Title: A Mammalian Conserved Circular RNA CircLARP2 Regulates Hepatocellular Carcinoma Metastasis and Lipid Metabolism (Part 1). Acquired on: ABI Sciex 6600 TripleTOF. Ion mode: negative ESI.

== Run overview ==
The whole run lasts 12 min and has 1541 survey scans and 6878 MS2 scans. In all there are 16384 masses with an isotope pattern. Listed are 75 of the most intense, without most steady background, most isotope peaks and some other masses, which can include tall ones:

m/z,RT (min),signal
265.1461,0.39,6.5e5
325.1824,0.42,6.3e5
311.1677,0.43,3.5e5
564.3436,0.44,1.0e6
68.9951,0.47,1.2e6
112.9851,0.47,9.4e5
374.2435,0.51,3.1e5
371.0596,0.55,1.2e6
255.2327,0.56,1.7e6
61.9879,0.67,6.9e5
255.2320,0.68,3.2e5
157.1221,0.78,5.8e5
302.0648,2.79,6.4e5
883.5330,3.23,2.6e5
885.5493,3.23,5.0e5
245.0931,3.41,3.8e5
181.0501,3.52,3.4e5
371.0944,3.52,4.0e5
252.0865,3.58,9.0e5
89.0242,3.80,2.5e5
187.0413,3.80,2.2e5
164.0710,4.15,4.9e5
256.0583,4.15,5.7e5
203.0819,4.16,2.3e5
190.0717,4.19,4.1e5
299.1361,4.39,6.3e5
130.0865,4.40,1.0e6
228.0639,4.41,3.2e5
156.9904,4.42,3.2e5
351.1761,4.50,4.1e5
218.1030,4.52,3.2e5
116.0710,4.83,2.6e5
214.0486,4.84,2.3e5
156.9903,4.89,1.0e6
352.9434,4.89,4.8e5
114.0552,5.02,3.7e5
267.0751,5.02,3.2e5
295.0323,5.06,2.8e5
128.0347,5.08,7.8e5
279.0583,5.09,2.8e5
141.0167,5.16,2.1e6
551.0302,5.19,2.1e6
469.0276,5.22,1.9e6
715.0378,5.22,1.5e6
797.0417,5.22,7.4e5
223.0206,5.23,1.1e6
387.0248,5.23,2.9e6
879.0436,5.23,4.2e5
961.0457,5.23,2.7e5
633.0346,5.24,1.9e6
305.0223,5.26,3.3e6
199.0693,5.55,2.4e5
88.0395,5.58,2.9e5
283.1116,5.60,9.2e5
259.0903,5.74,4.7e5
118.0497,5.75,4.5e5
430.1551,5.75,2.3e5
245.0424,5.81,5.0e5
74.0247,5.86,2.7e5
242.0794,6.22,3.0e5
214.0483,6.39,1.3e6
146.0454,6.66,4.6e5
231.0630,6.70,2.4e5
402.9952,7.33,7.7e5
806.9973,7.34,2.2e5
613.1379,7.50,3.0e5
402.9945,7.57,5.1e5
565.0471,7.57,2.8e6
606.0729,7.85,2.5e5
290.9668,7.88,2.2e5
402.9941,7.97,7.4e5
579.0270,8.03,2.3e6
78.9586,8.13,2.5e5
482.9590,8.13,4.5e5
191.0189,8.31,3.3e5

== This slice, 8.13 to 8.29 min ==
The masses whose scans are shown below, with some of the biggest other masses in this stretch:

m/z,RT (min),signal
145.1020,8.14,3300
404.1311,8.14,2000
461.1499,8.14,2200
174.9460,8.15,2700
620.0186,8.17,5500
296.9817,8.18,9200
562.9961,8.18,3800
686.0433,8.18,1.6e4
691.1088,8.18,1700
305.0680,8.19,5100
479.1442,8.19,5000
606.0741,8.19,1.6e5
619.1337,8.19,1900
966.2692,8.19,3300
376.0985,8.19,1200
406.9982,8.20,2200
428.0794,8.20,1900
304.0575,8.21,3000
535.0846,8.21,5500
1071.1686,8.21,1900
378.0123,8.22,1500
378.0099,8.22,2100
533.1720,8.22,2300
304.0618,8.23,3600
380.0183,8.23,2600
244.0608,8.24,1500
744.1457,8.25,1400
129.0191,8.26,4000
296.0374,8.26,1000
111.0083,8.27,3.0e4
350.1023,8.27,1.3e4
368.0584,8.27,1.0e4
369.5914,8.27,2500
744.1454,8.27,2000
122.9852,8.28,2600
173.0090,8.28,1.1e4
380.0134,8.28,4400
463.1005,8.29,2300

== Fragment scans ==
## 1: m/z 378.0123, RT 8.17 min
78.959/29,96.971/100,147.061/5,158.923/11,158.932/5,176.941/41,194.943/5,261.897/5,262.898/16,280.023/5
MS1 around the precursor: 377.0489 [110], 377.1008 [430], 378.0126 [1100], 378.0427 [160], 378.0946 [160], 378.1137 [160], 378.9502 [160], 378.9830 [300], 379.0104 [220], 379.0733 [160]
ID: Reads as inorganic or metal-containing ion. Confidence 0.80.

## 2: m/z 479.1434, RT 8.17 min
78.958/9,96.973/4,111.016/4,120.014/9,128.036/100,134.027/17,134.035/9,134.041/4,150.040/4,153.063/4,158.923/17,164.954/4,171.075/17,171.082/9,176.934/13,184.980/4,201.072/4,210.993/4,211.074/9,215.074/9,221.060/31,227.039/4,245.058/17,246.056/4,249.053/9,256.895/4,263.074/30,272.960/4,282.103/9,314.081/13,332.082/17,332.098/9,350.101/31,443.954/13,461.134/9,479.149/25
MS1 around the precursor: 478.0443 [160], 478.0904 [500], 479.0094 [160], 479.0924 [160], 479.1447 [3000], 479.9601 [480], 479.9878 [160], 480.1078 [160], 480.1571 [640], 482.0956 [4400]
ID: Mass differences fit C5H7NO3 to 350.101. Formula candidates: C21H27N4O5S2- 0.10.

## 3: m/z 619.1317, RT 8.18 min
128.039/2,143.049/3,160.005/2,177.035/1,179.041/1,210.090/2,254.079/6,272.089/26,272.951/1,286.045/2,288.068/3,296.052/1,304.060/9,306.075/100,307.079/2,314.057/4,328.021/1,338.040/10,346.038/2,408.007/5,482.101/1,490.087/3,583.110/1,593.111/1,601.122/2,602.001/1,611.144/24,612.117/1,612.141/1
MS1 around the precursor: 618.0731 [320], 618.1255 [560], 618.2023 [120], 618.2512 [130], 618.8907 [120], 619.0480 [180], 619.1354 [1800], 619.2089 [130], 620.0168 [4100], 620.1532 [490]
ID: Formula candidates: C29H23N4O12- 0.10.

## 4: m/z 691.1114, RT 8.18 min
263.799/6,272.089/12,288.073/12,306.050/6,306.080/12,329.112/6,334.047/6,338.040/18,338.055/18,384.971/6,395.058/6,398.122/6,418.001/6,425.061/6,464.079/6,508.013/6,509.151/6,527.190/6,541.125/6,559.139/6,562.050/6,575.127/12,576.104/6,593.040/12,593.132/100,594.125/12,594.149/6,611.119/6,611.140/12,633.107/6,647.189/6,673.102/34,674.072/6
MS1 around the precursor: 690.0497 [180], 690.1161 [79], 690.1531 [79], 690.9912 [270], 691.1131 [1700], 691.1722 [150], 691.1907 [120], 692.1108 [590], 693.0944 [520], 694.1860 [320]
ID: Mass differences fit H2O to 673.102, HPO3 to 611.140, H3PO4 to 593.132.

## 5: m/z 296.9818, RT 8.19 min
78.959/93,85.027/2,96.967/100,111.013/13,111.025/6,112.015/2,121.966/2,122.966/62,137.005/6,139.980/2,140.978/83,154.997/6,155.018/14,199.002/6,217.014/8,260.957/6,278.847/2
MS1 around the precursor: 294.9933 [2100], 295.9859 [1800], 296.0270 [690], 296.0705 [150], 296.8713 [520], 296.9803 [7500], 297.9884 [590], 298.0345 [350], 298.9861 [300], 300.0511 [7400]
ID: Reads as inorganic or metal-containing ion. Confidence 0.80.

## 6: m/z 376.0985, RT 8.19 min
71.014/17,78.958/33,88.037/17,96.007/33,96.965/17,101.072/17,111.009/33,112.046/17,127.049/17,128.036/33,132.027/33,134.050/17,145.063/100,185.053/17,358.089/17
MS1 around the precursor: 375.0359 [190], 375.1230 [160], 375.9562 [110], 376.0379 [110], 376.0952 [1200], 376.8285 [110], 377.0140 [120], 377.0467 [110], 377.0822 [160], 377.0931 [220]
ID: Mass differences fit H2O to 358.089. Ion C13H18N3O10-, likely [M-H]- of C13H19N3O10; structure open. Confidence 0.91. Class: Carboxylic acids and derivatives. This scan alone may not settle the call.
Possible structures for C13H19N3O10 [M-H]- (probability):
  Glu-Asp-Asp, NC(CCC(=O)O)C(=O)NC(CC(=O)O)C(=O)NC(CC(=O)O)C(=O)O, p=0.17
  NC(CCC(=O)NC(CC(=O)O)C(=O)NC(CC(=O)O)C(=O)O)C(=O)O (in silico), p=0.14
  not listed, p=0.69

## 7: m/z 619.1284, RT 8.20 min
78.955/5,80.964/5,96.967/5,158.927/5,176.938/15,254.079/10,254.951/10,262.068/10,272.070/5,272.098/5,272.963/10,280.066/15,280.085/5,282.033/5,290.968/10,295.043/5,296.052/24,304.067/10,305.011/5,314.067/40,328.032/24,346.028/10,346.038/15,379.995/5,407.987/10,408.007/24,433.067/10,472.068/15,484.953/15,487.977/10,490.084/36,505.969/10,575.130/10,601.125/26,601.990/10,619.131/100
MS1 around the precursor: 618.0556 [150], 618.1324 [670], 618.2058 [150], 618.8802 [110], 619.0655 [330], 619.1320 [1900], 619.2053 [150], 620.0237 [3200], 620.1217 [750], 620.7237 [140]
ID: Mass differences fit C5H7NO3 to 490.084.

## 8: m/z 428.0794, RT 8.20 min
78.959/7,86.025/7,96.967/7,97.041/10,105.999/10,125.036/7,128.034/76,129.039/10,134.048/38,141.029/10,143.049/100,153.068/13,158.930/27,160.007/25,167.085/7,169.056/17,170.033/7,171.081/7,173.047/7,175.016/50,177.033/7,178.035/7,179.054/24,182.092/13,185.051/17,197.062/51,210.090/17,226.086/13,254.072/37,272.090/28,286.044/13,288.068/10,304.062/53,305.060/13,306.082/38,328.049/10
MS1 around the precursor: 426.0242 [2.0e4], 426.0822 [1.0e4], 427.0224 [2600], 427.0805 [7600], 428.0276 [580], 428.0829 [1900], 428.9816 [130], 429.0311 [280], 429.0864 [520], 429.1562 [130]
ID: [M+CH3COO]- of C11H19N3O7S2; best candidate, uncertain: NC(CCC(=O)NC(CSSCC(N)C(=O)O)C(=O)O)C(=O)O. This ion alone may not settle the call. Confidence 0.53.

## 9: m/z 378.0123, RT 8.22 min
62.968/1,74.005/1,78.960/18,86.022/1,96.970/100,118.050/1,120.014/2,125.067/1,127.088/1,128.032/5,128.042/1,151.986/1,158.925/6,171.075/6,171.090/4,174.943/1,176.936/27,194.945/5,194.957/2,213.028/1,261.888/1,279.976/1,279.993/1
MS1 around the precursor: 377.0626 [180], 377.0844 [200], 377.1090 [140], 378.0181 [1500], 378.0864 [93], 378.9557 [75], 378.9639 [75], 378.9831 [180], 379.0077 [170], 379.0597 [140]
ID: Reads as inorganic or metal-containing ion. Confidence 0.80.

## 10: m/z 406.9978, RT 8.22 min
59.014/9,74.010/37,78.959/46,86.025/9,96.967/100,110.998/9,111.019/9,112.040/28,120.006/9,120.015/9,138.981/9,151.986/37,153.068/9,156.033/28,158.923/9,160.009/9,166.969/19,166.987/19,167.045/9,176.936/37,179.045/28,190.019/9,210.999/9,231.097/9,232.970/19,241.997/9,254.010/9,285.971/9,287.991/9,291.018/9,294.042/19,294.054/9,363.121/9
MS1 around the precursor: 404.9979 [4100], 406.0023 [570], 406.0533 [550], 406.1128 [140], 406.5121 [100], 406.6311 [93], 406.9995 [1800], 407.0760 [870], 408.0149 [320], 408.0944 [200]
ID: Small ions: 111.019 C4H3N2O2-, 86.025 C3H4NO2-, 59.014 C2H3O2-.

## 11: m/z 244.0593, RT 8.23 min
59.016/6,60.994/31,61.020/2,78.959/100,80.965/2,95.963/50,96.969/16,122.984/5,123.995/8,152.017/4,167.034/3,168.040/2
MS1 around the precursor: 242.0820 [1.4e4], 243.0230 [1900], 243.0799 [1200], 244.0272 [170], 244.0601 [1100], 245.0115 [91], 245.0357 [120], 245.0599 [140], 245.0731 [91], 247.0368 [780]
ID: Ion formula probably C6H15NO7P-. This ion alone may not settle the call. Confidence 0.83.

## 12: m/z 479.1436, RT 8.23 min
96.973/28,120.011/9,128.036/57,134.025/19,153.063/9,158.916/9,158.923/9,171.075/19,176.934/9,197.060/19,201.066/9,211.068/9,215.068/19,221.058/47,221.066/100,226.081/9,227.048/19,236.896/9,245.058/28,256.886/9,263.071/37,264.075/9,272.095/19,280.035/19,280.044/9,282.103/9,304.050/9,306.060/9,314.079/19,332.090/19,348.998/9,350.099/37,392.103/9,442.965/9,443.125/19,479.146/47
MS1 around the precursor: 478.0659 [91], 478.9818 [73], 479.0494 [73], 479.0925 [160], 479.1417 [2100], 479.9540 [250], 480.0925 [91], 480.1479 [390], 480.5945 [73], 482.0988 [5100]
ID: Mass differences fit 2 H2O to 443.125, C5H7NO3 to 350.099.

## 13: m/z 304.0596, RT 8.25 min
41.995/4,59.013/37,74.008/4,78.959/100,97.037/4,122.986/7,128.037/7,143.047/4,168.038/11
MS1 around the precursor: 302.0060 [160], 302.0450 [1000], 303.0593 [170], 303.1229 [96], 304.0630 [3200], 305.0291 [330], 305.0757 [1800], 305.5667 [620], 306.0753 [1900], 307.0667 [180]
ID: Peaks explained: 122.986 C2H4O4P-, 78.959 O3P-, 59.013 C2H3O2-. Ion formula probably C11H15NO7P-. Confidence 0.54.

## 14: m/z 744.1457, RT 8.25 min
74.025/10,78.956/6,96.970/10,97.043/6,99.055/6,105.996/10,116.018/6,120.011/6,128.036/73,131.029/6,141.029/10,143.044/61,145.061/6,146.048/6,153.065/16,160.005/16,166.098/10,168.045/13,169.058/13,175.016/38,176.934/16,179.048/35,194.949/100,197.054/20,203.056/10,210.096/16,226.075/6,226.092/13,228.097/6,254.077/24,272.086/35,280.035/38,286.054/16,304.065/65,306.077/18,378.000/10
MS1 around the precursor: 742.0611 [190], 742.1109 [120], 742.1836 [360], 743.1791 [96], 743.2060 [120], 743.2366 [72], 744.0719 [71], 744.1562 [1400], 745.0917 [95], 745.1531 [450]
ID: Small ions: 141.029 C5H5N2O3-, 74.025 C2H4NO2-.

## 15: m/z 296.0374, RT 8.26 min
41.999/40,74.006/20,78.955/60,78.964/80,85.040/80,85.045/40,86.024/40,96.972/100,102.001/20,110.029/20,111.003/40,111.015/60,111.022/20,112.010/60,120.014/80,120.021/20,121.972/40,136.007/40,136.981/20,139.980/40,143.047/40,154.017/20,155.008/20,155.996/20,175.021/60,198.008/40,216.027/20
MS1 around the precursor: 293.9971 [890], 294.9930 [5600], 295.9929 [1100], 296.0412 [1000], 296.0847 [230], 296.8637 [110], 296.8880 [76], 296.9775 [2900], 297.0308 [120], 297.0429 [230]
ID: Ion formula C8H14N3O5S2-; adduct and structure open. This scan alone may not settle the call. Confidence 0.91.

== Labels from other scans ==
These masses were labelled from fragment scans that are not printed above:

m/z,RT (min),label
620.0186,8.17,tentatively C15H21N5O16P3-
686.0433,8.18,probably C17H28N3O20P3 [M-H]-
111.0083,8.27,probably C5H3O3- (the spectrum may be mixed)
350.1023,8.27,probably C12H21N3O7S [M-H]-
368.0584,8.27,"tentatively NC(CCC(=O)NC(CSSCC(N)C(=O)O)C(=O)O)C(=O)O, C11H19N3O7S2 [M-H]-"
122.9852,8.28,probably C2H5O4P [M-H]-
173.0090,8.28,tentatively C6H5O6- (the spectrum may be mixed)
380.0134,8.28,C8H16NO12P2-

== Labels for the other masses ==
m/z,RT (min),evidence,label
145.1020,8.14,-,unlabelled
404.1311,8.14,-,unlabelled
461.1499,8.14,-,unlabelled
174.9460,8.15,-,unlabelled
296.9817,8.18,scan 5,probably an inorganic or metal-containing ion
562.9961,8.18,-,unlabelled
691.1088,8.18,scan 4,unlabelled
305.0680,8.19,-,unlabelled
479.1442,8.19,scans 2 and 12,unlabelled
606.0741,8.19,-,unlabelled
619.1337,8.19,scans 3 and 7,unlabelled
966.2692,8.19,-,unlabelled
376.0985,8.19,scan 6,probably C13H19N3O10 [M-H]-
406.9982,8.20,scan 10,unlabelled
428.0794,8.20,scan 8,"tentatively NC(CCC(=O)NC(CSSCC(N)C(=O)O)C(=O)O)C(=O)O, C11H19N3O7S2 [M+CH3COO]-"
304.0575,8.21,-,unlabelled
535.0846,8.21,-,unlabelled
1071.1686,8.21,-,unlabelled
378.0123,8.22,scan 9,probably an inorganic or metal-containing ion
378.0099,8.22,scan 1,probably an inorganic or metal-containing ion
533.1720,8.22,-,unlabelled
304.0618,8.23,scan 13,tentatively C11H15NO7P-
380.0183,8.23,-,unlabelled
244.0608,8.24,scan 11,tentatively C6H15NO7P-
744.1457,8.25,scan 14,unlabelled
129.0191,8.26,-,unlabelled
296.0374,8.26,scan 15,probably C8H14N3O5S2-
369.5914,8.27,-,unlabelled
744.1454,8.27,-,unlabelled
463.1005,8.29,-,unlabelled